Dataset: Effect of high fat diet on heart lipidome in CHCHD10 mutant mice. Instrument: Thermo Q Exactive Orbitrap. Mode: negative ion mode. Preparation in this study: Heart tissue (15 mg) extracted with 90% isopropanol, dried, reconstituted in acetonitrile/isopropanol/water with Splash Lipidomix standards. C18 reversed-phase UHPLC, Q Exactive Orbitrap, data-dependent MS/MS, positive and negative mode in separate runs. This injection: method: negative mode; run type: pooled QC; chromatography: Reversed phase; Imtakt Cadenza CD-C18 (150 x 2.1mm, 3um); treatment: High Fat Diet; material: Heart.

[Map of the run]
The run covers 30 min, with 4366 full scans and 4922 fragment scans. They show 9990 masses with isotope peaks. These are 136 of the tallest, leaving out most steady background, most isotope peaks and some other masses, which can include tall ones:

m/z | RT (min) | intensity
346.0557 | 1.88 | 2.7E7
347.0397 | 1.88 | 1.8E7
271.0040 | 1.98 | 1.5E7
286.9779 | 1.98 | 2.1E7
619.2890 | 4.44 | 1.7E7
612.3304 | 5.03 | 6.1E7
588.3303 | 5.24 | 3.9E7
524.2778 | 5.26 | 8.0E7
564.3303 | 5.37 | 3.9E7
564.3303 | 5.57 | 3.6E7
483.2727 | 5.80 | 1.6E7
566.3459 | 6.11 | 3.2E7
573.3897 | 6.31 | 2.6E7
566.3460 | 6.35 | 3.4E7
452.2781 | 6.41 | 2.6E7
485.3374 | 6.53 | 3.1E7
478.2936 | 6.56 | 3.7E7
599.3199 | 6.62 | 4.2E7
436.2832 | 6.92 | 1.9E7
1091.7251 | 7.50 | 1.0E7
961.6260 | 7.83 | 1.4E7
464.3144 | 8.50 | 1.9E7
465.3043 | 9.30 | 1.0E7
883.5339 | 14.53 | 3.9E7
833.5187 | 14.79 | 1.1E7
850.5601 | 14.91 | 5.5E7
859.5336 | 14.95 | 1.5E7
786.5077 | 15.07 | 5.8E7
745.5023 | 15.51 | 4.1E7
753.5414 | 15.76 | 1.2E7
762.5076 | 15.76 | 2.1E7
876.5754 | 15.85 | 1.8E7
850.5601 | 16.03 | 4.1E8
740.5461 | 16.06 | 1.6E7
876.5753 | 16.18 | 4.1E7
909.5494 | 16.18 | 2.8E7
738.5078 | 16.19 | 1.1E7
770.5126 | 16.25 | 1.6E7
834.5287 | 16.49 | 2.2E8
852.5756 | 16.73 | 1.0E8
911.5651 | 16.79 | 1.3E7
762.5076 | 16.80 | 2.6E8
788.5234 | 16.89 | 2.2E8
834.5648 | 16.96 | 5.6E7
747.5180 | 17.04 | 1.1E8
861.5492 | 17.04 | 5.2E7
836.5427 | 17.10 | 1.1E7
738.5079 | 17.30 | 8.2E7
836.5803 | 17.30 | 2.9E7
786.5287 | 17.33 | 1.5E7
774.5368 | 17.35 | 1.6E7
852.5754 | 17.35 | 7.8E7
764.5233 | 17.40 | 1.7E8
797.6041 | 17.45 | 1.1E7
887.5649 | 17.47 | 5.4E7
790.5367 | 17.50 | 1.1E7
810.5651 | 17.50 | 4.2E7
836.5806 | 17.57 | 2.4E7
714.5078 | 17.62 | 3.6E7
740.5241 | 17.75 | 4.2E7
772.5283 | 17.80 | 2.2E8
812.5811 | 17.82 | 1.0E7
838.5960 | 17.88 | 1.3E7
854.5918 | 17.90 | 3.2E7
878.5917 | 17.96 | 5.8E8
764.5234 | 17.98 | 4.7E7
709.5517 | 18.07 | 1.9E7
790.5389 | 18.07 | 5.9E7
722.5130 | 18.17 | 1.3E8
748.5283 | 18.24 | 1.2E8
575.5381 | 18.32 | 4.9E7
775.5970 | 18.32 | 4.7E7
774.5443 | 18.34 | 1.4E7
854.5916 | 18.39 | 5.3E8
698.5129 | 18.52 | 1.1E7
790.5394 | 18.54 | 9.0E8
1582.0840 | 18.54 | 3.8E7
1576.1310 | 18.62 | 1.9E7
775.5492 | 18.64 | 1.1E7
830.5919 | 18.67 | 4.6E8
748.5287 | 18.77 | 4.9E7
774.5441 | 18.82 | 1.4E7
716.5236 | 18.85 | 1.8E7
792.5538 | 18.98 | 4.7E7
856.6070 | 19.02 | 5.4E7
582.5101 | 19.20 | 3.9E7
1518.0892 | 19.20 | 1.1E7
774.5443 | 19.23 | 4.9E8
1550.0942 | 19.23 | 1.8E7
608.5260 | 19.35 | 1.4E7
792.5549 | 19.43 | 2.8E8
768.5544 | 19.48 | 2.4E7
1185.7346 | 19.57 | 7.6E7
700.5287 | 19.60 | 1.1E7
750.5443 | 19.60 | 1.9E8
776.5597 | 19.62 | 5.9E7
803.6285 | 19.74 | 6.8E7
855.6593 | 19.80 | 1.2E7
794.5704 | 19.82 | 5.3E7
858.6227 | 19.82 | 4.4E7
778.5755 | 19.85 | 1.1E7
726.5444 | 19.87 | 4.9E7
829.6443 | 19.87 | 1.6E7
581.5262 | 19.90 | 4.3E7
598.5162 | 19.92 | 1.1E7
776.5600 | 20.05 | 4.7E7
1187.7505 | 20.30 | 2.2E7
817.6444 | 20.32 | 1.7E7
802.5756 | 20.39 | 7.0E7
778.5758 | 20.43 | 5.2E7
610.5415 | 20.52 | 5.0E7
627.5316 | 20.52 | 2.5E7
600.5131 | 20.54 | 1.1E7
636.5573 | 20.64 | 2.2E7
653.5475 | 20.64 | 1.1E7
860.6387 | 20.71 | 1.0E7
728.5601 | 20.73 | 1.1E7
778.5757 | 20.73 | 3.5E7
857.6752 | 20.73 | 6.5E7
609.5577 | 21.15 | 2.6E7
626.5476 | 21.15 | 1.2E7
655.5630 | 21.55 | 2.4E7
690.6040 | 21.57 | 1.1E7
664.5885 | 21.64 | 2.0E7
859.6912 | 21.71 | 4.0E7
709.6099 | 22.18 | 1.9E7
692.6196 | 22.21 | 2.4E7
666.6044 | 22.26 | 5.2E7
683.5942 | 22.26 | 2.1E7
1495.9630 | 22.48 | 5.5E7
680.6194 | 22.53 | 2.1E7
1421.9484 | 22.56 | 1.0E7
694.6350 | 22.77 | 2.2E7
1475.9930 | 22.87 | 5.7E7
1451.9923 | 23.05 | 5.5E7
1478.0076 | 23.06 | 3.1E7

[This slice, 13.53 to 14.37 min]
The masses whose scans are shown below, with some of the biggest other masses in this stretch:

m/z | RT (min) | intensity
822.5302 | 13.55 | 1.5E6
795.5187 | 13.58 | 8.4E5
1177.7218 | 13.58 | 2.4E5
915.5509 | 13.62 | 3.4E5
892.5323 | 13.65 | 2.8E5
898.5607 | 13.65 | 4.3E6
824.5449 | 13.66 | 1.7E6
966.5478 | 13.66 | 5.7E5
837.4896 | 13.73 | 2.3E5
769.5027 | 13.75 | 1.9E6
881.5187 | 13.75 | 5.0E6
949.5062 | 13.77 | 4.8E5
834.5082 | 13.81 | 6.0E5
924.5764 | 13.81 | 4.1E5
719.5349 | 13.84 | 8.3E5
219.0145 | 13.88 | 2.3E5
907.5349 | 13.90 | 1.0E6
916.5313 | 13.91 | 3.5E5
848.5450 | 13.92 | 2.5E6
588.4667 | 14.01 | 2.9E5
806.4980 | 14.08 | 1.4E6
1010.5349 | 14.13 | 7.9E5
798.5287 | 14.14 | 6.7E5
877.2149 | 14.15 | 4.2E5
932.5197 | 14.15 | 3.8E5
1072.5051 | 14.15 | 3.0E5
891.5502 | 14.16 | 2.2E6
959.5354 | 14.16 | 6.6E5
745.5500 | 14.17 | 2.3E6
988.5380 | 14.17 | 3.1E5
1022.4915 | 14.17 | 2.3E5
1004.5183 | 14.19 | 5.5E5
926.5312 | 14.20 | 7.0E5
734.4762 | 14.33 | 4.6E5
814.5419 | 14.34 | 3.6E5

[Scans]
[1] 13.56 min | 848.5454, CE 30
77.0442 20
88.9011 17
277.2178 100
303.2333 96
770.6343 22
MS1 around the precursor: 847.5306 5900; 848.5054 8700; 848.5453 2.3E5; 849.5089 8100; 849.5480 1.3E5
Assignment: [M+HCOO]- of PC 38:7, C46H78NO8P. (p = 0.91).
Annotated peaks:
  277.2178 C18H29O2-
  303.2333 C20H31O2-

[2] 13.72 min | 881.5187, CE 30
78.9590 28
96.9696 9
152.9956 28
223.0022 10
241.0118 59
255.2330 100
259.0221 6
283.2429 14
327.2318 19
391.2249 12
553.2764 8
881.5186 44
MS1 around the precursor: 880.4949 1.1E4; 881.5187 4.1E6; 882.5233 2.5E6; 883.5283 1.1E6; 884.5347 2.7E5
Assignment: Fragments are those of a phosphatidylinositol. Mass fits PI 16:0_22:6, C47H79O13P, as [M-H]-. Double-bond positions are not determined.
Annotated peaks:
  78.9590 O3P-
  96.9696 H2O4P-
  152.9956 C3H6O5P-
  223.0022 C6H8O7P-
  241.0118 C6H10O8P-
  255.2330 C16H31O2-
  259.0221 C6H12O9P-
  283.2429 C21H31-
  391.2249 C19H36O6P-
  881.5186 precursor

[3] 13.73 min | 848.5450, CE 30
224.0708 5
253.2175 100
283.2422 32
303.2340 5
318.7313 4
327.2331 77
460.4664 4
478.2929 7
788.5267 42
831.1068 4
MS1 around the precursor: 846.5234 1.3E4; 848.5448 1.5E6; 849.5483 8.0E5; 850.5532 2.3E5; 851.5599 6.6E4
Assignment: PC 16:1_22:6, C46H78NO8P, [M+HCOO]-; phosphatidylcholine by its class-specific fragments.
Annotated peaks:
  224.0708 C14H10NO2-
  253.2175 C16H29O2-
  283.2422 C21H31-
  327.2331 C22H31O2-
  478.2929 C23H45NO7P-

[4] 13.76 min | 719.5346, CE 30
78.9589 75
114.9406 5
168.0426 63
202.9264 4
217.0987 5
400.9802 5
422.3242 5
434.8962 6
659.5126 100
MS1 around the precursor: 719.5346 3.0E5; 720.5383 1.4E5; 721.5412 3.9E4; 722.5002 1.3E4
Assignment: sphingomyelin; SM 32:1;O2; C37H75N2O6P; [M+HCOO]-. Only the total of carbons and double bonds is known.
Annotated peaks:
  78.9589 O3P-
  168.0426 C4H11NO4P-
  217.0987 C12H13N2O2-
  659.5126 C36H72N2O6P- (loss of C2H4O2)

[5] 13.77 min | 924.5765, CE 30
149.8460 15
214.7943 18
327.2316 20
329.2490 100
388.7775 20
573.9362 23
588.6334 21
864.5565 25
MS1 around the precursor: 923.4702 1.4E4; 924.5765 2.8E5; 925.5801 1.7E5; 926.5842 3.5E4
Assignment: [M+HCOO]- of PC 22:5_22:6, C52H82NO8P (rule-based lipid annotation). Chain lengths come from the fragments; sn-positions and double-bond positions are open.
Annotated peaks:
  329.2490 C22H33O2-
  864.5565 C51H79NO8P- (loss of C2H4O2)

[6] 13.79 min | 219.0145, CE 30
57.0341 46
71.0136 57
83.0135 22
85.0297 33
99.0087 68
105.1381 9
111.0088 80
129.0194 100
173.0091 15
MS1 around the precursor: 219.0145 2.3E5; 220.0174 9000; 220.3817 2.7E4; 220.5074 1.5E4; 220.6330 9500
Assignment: Ion formula C7H7O8-; adduct and structure open. (p = 0.99).
Annotated peaks:
  57.0341 C3H5O-
  71.0136 C3H3O2-
  83.0135 C4H3O2-
  85.0297 C4H5O2-
  99.0087 C4H3O3-
  111.0088 C5H3O3-
  129.0194 C5H5O4- (loss of C2H2O4)
  173.0091 C6H5O6- (loss of CH2O2)

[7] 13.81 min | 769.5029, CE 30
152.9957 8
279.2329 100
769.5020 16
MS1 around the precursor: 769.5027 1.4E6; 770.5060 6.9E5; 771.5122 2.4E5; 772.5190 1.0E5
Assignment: [M-H]- of PG 18:2_18:2, C42H75O10P (rule-based lipid annotation).
Annotated peaks:
  152.9957 C3H6O5P-
  279.2329 C18H31O2-
  769.5020 precursor

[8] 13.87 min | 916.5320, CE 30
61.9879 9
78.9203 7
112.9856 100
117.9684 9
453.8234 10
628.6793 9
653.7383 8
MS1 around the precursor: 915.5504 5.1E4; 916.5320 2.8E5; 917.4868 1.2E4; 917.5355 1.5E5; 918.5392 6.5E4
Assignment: This mass peaks at the same time as that of scan 1, and the two masses fit one molecule, C46H78NO8P, as [M+HCOO]- there and [M+HCOO+HCOONa]- here. That would make the ion C48H80NNaO12P-.
Annotated peaks:
  112.9856 C2H2NaO4-

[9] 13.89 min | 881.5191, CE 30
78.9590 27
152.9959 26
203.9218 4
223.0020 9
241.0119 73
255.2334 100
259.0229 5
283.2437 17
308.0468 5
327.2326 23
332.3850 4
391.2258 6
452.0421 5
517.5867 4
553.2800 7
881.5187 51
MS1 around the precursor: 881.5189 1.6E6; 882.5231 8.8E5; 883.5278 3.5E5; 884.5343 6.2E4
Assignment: The fragments point to phosphatidylinositol: PI 16:0_22:6, C47H79O13P, [M-H]-.
Annotated peaks:
  78.9590 O3P-
  152.9959 C3H6O5P-
  223.0020 C6H8O7P-
  241.0119 C6H10O8P-
  255.2334 C16H31O2-
  259.0229 C6H12O9P-
  283.2437 C21H31-
  327.2326 C22H31O2-
  391.2258 C19H36O6P-
  881.5187 precursor

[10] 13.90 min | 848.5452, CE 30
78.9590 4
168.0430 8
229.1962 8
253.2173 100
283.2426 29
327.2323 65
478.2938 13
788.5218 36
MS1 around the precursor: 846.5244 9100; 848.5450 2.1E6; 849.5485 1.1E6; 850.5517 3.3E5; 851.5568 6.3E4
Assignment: Lipid: PC 16:1_22:6 (C46H78NO8P, [M+HCOO]-).
Annotated peaks:
  78.9590 O3P-
  168.0430 C4H11NO4P-
  229.1962 C17H25-
  253.2173 C16H29O2-
  283.2426 C21H31-
  327.2323 C22H31O2-
  478.2938 C23H45NO7P-
  788.5218 C45H75NO8P- (loss of C2H4O2)

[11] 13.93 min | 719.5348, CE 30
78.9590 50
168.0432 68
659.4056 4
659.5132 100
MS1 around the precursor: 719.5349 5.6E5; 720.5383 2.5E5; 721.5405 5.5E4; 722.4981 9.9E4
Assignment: Level 3: SM 32:1;O2 | C37H75N2O6P | [M+HCOO]-. Only the total of carbons and double bonds is known.
Annotated peaks:
  78.9590 O3P-
  168.0432 C4H11NO4P-
  659.5132 C36H72N2O6P- (loss of C2H4O2)

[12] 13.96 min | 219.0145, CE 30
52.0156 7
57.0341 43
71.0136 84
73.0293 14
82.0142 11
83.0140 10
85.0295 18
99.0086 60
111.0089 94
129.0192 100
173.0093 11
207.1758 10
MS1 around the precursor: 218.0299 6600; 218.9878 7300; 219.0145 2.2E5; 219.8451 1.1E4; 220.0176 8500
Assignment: Ion formula C7H7O8-; adduct and structure open. (p = 0.99).
Annotated peaks:
  57.0341 C3H5O-
  71.0136 C3H3O2-
  73.0293 C3H5O2-
  83.0140 C4H3O2-
  85.0295 C4H5O2-
  99.0086 C4H3O3-
  111.0089 C5H3O3-
  129.0192 C5H5O4- (loss of C2H2O4)
  173.0093 C6H5O6- (loss of CH2O2)

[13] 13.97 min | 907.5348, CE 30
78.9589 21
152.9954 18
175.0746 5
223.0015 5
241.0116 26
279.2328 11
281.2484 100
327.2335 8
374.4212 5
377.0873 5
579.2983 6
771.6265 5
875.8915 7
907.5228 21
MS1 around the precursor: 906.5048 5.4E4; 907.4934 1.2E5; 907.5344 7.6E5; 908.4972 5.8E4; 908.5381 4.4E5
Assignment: Fragments are those of a phosphatidylinositol. Mass fits PI 18:1_22:6, C49H81O13P, as [M-H]-. Chain lengths come from the fragments; sn-positions and double-bond positions are open.
Annotated peaks:
  78.9589 O3P-
  152.9954 C3H6O5P-
  223.0015 C6H8O7P-
  241.0116 C6H10O8P-
  279.2328 C18H31O2-
  281.2484 C18H33O2-
  327.2335 C22H31O2-
  377.0873 C18H17O9-

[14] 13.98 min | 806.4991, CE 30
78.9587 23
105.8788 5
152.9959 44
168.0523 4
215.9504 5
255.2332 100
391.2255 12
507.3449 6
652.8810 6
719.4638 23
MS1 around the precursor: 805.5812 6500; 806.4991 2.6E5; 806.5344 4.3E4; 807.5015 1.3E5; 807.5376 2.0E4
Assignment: Ion formula C44H73NO10P-; adduct and structure open. (p = 1.00). Likely class: Glycerophospholipids.
Annotated peaks:
  78.9587 O3P-
  152.9959 C3H6O5P-
  168.0523 C4H10NO6-
  255.2332 C16H31O2-
  391.2255 C19H36O6P-
  507.3449 C26H52O7P-
  719.4638 C41H68O8P- (loss of C3H5NO2)

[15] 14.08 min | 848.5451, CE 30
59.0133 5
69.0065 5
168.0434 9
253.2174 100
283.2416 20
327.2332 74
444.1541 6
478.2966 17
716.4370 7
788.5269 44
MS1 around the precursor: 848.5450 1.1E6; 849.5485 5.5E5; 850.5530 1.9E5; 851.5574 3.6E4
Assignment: Fragments are those of a phosphatidylcholine. Mass fits PC 16:1_22:6, C46H78NO8P, as [M+HCOO]-. Double-bond positions are not determined.
Annotated peaks:
  59.0133 C2H3O2-
  168.0434 C4H11NO4P-
  253.2174 C16H29O2-
  327.2332 C22H31O2-
  478.2966 C30H40NO4-

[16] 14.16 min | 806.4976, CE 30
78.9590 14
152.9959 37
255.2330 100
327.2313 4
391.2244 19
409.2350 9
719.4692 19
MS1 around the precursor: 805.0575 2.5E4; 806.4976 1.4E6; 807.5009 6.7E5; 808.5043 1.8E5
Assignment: Fragments are those of a phosphatidylserine. Mass fits PS 16:0_22:6, C44H74NO10P, as [M-H]-. Chain lengths come from the fragments; sn-positions and double-bond positions are open.
Annotated peaks:
  78.9590 O3P-
  152.9959 C3H6O5P-
  255.2330 C16H31O2-
  327.2313 C15H36O5P-
  391.2244 C19H36O6P-
  409.2350 C19H38O7P-

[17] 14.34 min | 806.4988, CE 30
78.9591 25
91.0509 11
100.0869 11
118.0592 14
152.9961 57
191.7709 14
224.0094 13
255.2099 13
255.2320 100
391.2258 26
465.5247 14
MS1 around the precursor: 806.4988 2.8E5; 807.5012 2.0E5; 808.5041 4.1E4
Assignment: Ion formula C44H73NO10P-; adduct and structure open. (p = 0.99). Likely class: Glycerophospholipids.
Annotated peaks:
  78.9591 O3P-
  152.9961 C3H6O5P-
  255.2320 C16H31O2-
  391.2258 C19H36O6P-

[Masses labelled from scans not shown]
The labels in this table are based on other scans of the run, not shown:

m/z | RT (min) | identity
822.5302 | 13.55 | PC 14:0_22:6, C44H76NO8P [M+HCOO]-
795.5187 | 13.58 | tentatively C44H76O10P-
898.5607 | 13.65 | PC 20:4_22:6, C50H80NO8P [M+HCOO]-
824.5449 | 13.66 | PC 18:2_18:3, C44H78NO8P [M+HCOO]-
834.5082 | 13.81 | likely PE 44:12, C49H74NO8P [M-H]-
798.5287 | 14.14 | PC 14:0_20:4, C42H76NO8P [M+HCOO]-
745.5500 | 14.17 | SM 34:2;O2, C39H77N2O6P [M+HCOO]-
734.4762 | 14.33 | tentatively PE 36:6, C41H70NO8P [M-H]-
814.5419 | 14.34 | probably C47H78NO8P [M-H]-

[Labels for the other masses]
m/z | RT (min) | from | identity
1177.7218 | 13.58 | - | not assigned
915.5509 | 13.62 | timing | probably [M+NO3]- of the molecule that gives 898.5607 (PC 20:4_22:6)
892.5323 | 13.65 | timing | probably [M+HCOO+HCOONa]- of the molecule that gives 824.5449 (PC 18:2_18:3)
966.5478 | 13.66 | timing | probably [M+HCOO+HCOONa]- of the molecule that gives 898.5607 (PC 20:4_22:6)
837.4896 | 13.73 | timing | probably [M-H+HCOONa]- of the molecule that gives 769.5027 (PG 18:2_18:2 or its isomer BMP)
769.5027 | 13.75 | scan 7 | PG 18:2_18:2 or its isomer BMP, C42H75O10P [M-H]-
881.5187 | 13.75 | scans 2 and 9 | PI 16:0_22:6, C47H79O13P [M-H]-
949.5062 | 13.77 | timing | probably [M-H+HCOONa]- of the molecule that gives 881.5187 (PI 16:0_22:6)
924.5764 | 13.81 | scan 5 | PC 22:5_22:6, C52H82NO8P [M+HCOO]-
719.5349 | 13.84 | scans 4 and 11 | SM 32:1;O2, C37H75N2O6P [M+HCOO]-
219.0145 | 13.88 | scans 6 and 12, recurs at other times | C7H7O8- (perhaps background, or a peak's tail)
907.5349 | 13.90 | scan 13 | PI 18:1_22:6, C49H81O13P [M-H]-
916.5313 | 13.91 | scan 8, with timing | probably [M+HCOO+HCOONa]- of the molecule that gives 848.5450 (PC 38:7)
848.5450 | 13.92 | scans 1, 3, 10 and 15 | PC 38:7, C46H78NO8P [M+HCOO]-
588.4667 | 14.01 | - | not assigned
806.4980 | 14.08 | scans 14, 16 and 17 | PS 16:0_22:6, C44H74NO10P [M-H]-
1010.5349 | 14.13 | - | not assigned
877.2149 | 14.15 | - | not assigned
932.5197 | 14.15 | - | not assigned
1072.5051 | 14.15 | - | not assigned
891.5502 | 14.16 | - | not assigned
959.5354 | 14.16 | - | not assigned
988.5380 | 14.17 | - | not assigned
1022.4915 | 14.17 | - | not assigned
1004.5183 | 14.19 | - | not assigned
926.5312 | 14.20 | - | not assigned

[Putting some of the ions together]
- At 13.65 min, 3 masses probably come from one molecule, PC 20:4_22:6 (C50H80NO8P): 898.5607 [M+HCOO]-, 915.5509 [M+NO3]- and 966.5478 [M+HCOO+HCOONa]-.
- At 13.66 min, 2 masses probably come from one molecule, PC 18:2_18:3 (C44H78NO8P): 824.5449 [M+HCOO]- and 892.5323 [M+HCOO+HCOONa]-.
- At 13.75 min, 2 masses probably come from one molecule, PI 16:0_22:6 (C47H79O13P): 881.5187 [M-H]- and 949.5062 [M-H+HCOONa]-.
- At 13.75 min, 2 masses probably come from one molecule, PG 18:2_18:2 or its isomer BMP (C42H75O10P): 769.5027 [M-H]- and 837.4896 [M-H+HCOONa]-.
- At 13.92 min, 2 masses probably come from one molecule, PC 38:7 (C46H78NO8P): 848.5450 [M+HCOO]- and 916.5313 [M+HCOO+HCOONa]-.